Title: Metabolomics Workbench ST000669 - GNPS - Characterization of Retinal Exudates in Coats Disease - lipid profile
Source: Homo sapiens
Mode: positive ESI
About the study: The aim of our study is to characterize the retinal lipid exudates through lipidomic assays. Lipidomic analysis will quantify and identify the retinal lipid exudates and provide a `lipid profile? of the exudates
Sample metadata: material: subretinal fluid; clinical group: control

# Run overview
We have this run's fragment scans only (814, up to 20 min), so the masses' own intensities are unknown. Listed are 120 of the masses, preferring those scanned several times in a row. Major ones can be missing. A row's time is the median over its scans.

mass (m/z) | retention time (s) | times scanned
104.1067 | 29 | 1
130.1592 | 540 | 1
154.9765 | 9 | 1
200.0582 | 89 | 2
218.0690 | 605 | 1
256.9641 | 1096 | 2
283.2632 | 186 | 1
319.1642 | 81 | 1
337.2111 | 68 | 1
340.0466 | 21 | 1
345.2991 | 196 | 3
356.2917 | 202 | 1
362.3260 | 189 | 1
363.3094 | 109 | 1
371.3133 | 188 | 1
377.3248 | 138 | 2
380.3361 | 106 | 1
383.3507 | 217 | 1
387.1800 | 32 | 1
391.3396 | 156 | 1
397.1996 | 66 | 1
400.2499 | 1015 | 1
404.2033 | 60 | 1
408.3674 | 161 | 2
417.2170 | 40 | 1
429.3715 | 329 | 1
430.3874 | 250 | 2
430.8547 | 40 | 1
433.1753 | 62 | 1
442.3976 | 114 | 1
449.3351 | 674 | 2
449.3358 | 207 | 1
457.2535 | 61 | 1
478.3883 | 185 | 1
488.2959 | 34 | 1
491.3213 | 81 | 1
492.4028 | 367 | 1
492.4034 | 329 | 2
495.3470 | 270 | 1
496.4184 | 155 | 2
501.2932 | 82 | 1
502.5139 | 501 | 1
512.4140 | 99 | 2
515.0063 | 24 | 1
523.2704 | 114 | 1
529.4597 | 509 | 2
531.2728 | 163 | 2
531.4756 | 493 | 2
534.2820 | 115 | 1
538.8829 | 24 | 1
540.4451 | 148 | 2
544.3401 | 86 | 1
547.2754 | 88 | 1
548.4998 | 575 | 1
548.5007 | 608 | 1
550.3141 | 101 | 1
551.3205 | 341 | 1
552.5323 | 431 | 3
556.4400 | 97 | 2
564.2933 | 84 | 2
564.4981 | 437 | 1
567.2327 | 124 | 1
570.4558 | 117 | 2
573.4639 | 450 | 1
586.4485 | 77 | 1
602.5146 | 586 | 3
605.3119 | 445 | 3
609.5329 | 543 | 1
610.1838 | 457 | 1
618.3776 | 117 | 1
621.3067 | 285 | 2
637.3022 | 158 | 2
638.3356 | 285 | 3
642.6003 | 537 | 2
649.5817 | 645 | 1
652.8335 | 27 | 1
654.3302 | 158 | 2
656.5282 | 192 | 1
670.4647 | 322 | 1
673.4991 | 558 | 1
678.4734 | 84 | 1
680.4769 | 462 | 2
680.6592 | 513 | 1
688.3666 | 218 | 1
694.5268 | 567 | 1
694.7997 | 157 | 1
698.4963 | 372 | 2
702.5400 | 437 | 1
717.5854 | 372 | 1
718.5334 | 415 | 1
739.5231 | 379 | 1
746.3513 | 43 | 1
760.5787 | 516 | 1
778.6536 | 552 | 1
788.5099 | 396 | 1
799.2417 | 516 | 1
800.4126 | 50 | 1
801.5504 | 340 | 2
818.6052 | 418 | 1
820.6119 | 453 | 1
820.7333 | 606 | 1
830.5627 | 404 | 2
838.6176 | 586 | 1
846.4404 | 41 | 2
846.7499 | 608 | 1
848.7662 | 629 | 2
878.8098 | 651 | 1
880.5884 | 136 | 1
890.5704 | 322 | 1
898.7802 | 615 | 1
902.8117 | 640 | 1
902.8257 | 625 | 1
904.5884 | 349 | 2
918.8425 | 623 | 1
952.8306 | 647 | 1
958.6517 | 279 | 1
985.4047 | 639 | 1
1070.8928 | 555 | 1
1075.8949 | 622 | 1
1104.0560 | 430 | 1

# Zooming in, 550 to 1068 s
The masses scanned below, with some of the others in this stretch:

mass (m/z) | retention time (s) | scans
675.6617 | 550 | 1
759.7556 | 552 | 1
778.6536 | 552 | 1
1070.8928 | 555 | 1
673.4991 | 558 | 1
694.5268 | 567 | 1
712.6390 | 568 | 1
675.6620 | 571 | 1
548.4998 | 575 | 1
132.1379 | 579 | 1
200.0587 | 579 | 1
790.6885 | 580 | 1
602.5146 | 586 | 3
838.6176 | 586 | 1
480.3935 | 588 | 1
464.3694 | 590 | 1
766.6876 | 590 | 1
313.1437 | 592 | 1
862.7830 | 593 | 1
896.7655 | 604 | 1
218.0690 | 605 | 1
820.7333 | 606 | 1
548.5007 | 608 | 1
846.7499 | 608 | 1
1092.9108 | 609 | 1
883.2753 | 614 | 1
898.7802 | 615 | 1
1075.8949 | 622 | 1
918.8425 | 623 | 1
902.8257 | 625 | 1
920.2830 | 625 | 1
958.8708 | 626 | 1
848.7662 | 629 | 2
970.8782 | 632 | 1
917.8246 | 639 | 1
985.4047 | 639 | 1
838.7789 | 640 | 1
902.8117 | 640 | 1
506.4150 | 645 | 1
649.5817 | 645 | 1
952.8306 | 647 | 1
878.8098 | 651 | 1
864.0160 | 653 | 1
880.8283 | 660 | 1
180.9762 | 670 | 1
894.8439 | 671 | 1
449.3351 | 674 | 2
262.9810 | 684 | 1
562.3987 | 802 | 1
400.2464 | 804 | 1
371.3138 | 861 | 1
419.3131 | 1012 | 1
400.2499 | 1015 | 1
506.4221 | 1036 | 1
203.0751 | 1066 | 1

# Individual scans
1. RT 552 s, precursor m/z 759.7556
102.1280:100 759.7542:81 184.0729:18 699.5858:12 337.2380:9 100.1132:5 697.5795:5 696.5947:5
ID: Fragments with one fitting formula: 102.1280 C6H16N+, 100.1132 C6H14N+.

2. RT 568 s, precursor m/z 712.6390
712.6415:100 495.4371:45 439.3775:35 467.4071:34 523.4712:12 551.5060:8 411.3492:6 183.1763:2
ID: Level 3: TG 40:0 | C43H82O6 | [M+NH4]+. Only the total of carbons and double bonds is known.
Annotated peaks: 411.3492 = C25H47O4+; 439.3775 = C27H51O4+; 467.4071 = C29H55O4+; 495.4371 = C31H59O4+; 523.4712 = C33H63O4+; 551.5060 = C35H67O4+; 712.6415 = C43H86NO6+ (precursor)

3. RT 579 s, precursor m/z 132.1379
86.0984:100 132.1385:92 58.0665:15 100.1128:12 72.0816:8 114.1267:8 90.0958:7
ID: Likely formula C7H17NO ([M+H]+, ion C7H18NO+).

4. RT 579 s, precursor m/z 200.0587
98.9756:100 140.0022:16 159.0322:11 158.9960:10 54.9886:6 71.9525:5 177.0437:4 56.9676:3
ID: Probably not a sample metabolite as such: calcium adduct ion, CaC7H14NO3+.

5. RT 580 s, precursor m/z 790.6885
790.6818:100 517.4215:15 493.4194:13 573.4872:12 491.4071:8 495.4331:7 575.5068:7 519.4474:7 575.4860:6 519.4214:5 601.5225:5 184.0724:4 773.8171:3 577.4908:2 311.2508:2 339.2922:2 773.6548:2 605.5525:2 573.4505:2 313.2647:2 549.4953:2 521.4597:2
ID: Formula only (level 4): ion C49H92NO6+; adduct uncertain.
Annotated peaks: 491.4071 = C31H55O4+; 517.4215 = C33H57O4+; 521.4597 = C33H61O4+; 573.4872 = C37H65O4+; 575.5068 = C37H67O4+; 601.5225 = C39H69O4+; 605.5525 = C39H73O4+

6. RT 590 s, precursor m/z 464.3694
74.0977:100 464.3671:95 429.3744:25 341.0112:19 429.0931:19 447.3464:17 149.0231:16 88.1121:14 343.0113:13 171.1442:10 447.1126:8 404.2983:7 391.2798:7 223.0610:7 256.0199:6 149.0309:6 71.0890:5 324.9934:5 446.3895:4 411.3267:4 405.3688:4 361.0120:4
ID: Precursor loses NH3 to 447.3464. Candidate ion formulas, none certain: C28H50NO4+ 0.71. If C28H50NO4+: assigned ions: 447.3464 C28H47O4+, 149.0231 C8H5O3+.

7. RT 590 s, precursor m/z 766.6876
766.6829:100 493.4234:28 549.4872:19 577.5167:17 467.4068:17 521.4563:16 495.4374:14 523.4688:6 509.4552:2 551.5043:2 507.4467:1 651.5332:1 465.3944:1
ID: Lipid: TG 44:1 (C47H88O6, [M+NH4]+).
Annotated peaks: 467.4068 = C29H55O4+; 493.4234 = C31H57O4+; 495.4374 = C31H59O4+; 509.4552 = C32H61O4+; 521.4563 = C33H61O4+; 523.4688 = C33H63O4+; 549.4872 = C35H65O4+; 551.5043 = C35H67O4+; 577.5167 = C37H69O4+; 766.6829 = C47H92NO6+ (precursor)

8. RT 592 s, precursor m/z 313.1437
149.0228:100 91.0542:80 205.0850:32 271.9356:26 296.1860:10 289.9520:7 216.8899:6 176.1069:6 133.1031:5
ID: Likely Benzyl butyl phthalate, CCCCOC(=O)c1ccccc1C(=O)OCc1ccccc1 or a close isomer (C19H20O4, [M+H]+). Likely class: Benzene and substituted derivatives.
Annotated peaks: 91.0542 = C7H7+; 149.0228 = C8H5O3+; 205.0850 = C12H13O3+
Chance of each structure for C19H20O4 [M+H]+: 0.44 Benzyl butyl phthalate, CCCCOC(=O)c1ccccc1C(=O)OCc1ccccc1; 0.56 not listed

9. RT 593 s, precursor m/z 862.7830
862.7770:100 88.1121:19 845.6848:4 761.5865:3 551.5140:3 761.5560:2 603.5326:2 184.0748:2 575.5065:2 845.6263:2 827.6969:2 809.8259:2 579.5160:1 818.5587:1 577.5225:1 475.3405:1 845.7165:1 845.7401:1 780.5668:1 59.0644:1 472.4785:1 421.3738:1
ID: Ion formula C54H104NO6+; adduct and structure open. Likely class: Glycerolipids.
Annotated peaks: 184.0748 = C12H10NO+; 575.5065 = C37H67O4+; 577.5225 = C37H69O4+; 603.5326 = C39H71O4+; 862.7770 = C54H104NO6+ (precursor)

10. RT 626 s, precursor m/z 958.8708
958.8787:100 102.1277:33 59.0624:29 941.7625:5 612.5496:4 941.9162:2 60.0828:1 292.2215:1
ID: Best ion formula, uncertain: C61H116NO6+.

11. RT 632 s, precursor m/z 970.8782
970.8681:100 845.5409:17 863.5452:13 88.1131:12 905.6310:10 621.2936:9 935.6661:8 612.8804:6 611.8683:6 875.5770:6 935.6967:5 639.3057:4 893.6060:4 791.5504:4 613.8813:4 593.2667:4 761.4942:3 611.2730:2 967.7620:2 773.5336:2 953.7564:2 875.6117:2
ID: Best ion formula, uncertain: C62H116NO6+.

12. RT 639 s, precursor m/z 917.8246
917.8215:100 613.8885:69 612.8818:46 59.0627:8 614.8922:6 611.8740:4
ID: Ion formula C57H109N2O6+; adduct and structure open. This ion alone may not settle the call.

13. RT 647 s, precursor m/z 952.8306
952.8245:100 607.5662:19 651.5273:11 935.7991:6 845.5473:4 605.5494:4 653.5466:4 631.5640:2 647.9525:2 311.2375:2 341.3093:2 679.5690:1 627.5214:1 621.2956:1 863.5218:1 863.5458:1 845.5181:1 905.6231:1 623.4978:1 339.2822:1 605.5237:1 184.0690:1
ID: Best ion formula, uncertain: C61H110NO6+. Likely class: Glycerolipids. A better scan would help confirm this.
Annotated peaks: 311.2375 = C22H31O+; 605.5237 = C42H69O2+; 605.5494 = C39H73O4+; 607.5662 = C39H75O4+; 623.4978 = C41H67O4+; 631.5640 = C41H75O4+; 653.5466 = C43H73O4+; 679.5690 = C45H75O4+; 935.7991 = C61H107O6+ loss of NH3; 952.8245 = C61H110NO6+ (precursor)

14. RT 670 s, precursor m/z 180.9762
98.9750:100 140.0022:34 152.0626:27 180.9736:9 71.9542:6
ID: Likely inorganic or metal-containing ion.

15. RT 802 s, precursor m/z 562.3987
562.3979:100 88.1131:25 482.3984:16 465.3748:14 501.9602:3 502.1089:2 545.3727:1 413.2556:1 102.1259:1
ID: Fragments with one fitting formula: 88.1131 C5H14N+. Candidate ion formulas, none certain: C35H52N3O3+ 0.22.

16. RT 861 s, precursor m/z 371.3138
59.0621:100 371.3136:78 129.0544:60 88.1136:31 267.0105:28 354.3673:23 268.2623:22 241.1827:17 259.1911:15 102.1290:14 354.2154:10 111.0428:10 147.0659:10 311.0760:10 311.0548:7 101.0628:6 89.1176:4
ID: Best ion formula, uncertain: C22H43O4+. The call may need more than this one scan.

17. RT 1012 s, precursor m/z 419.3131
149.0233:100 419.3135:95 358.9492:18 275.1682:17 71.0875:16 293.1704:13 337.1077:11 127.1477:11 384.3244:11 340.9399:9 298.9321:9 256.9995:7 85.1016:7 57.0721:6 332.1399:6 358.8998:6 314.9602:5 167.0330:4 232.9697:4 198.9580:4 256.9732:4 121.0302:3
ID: Fragments with one fitting formula: 127.1477 C9H19+, 85.1016 C6H13+. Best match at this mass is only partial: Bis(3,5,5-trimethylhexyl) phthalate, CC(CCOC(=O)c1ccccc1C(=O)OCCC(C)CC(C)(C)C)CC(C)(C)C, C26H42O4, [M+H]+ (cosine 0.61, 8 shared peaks).

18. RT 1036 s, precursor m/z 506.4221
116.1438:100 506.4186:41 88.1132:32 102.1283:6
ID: Fragments with one fitting formula: 116.1438 C7H18N+, 102.1283 C6H16N+, 88.1132 C5H14N+. Candidate ion formulas, none certain: C31H56NO4+ 0.18.

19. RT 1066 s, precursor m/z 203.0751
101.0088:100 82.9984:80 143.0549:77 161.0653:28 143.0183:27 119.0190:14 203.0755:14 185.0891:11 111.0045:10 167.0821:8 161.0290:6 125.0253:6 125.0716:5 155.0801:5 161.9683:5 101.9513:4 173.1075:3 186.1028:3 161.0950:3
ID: Precursor loses C2H2O to 161.0653, C2H4O2 to 143.0549.

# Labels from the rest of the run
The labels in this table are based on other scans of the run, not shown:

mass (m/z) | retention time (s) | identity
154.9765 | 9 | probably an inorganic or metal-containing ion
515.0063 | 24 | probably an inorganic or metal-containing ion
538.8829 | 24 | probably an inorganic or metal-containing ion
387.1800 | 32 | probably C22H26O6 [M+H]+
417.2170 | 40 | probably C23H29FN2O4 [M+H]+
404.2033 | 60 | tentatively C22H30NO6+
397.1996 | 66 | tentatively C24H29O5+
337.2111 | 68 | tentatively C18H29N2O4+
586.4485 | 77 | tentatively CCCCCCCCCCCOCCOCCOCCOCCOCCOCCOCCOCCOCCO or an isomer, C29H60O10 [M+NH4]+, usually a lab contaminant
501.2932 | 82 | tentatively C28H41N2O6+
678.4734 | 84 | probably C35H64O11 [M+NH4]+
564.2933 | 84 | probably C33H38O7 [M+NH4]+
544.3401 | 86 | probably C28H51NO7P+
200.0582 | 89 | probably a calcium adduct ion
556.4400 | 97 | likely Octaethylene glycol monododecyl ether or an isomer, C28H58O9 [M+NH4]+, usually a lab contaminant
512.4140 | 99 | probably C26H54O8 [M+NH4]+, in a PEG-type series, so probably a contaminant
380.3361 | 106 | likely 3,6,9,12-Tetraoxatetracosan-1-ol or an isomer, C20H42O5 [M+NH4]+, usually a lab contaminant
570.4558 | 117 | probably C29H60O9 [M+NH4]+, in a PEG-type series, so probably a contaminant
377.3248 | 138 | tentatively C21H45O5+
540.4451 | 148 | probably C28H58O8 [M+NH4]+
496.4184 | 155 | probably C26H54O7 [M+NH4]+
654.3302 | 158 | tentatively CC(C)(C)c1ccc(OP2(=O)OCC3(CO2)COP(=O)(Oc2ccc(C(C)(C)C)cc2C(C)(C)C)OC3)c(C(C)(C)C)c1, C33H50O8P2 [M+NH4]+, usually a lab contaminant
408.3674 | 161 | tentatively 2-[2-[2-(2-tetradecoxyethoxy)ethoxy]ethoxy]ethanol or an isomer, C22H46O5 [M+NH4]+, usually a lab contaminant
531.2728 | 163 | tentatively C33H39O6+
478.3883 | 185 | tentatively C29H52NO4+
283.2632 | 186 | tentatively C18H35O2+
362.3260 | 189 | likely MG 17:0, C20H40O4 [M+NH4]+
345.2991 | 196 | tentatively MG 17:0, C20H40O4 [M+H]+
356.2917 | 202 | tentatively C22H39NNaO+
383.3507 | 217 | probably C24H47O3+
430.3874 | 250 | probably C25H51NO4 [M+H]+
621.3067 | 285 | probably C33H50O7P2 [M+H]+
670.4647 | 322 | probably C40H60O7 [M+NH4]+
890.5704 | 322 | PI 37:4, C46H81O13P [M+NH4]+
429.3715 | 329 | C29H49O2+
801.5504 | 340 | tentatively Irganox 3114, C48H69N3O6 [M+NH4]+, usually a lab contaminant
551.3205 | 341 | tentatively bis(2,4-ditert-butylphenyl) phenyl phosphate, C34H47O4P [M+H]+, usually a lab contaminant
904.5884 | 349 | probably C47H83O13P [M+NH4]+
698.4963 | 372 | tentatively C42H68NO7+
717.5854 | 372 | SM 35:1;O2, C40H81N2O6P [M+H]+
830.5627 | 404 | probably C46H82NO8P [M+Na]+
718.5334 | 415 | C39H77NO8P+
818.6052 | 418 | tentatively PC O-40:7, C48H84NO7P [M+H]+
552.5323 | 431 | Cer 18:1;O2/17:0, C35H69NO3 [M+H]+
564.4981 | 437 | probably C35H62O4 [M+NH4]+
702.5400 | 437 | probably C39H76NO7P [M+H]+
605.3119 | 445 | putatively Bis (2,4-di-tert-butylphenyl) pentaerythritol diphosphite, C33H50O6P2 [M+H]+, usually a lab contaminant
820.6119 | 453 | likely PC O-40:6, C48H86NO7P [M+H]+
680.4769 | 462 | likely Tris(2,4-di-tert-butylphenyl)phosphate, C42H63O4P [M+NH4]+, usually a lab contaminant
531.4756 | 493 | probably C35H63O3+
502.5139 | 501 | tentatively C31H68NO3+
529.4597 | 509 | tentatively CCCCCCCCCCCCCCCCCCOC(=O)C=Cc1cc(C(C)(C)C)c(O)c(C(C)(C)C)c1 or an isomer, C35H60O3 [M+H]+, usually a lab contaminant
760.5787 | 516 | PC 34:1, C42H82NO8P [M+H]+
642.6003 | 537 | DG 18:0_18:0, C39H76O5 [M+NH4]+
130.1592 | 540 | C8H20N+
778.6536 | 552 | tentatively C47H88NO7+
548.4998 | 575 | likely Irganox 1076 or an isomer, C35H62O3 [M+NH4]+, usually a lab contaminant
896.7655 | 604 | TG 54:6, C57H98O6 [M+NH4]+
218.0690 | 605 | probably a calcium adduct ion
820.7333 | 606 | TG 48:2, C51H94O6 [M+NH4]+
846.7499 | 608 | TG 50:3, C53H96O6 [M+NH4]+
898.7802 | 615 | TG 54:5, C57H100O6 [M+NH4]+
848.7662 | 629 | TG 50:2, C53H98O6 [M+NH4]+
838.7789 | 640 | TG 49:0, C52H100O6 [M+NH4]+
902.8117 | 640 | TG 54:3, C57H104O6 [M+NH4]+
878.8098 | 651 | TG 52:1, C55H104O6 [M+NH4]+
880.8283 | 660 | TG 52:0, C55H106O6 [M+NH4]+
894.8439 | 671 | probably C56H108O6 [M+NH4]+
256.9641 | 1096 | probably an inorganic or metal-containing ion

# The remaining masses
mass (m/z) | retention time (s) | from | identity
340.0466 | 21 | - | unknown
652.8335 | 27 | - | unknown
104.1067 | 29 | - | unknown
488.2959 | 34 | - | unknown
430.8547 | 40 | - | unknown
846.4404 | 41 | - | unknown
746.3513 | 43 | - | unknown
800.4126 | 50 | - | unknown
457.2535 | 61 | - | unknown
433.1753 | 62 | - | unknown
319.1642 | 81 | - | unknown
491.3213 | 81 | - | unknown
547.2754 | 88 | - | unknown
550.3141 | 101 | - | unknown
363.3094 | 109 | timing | probably [M+H]+ of the molecule that gives 380.3361 (likely 3,6,9,12-Tetraoxatetracosan-1-ol or an isomer), usually a lab contaminant
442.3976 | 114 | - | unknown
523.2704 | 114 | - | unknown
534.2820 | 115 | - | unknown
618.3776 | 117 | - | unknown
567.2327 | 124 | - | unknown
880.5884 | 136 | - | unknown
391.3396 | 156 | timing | probably [M+H]+ of the molecule that gives 408.3674 (C22H46O5), usually a lab contaminant
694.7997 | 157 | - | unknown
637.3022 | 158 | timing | probably [M+H]+ of the molecule that gives 654.3302 (C33H50O8P2), usually a lab contaminant
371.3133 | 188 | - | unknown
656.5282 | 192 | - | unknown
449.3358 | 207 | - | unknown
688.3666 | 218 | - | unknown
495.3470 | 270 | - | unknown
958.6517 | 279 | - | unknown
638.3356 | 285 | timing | probably [M+NH4]+ of the molecule that gives 621.3067 (C33H50O7P2)
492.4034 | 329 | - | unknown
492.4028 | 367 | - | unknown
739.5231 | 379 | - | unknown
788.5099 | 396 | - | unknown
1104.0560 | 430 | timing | probably [2M+H]+ of the molecule that gives 552.5323 (Cer 18:1;O2/17:0)
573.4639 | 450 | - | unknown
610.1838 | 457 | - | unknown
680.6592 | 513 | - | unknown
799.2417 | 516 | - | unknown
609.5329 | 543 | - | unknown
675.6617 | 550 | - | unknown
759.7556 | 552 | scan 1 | unknown
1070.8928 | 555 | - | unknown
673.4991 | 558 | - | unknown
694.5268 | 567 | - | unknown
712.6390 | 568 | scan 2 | TG 40:0, C43H82O6 [M+NH4]+
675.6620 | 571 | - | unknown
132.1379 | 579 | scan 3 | probably C7H17NO [M+H]+
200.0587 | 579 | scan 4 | probably a calcium adduct ion
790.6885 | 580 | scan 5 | C49H92NO6+
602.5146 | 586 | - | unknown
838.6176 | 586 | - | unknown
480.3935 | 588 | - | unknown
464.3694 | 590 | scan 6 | unknown
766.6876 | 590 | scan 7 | TG 44:1, C47H88O6 [M+NH4]+
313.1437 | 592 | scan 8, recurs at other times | likely Benzyl butyl phthalate or an isomer, C19H20O4 [M+H]+, usually a lab contaminant (perhaps background, or a peak's tail)
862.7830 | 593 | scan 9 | C54H104NO6+
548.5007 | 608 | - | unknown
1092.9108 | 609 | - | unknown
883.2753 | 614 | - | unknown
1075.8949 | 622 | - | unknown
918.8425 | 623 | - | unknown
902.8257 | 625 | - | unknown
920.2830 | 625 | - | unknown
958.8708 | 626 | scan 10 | tentatively C61H116NO6+
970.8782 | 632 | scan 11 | tentatively C62H116NO6+
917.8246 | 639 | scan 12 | probably C57H109N2O6+
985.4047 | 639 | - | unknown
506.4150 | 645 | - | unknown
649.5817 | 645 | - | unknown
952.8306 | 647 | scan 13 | tentatively C61H110NO6+
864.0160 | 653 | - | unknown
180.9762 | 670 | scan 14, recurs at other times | probably an inorganic or metal-containing ion (perhaps background, or a peak's tail)
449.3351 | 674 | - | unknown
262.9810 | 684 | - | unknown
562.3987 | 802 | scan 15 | unknown
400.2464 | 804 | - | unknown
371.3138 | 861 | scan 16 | tentatively C22H43O4+
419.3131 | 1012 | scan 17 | unknown
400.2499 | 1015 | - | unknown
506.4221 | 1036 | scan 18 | unknown
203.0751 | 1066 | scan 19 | unknown

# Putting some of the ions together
- At 106 s, 2 masses probably come from one molecule, likely 3,6,9,12-Tetraoxatetracosan-1-ol or an isomer (C20H42O5), usually a lab contaminant: 380.3361 [M+NH4]+ and 363.3094 [M+H]+.
- At 158 s, 2 masses probably come from one molecule, tentatively CC(C)(C)c1ccc(OP2(=O)OCC3(CO2)COP(=O)(Oc2ccc(C(C)(C)C)cc2C(C)(C)C)OC3)c(C(C)(C)C)c1 (C33H50O8P2), usually a lab contaminant: 654.3302 [M+NH4]+ and 637.3022 [M+H]+.
- At 161 s, 2 masses probably come from one molecule, tentatively 2-[2-[2-(2-tetradecoxyethoxy)ethoxy]ethoxy]ethanol or an isomer (C22H46O5), usually a lab contaminant: 408.3674 [M+NH4]+ and 391.3396 [M+H]+.
- At 285 s, 2 masses probably come from one molecule, C33H50O7P2: 621.3067 [M+H]+ and 638.3356 [M+NH4]+.
- At 431 s, 2 masses probably come from one molecule, Cer 18:1;O2/17:0 (C35H69NO3): 552.5323 [M+H]+ and 1104.0560 [2M+H]+.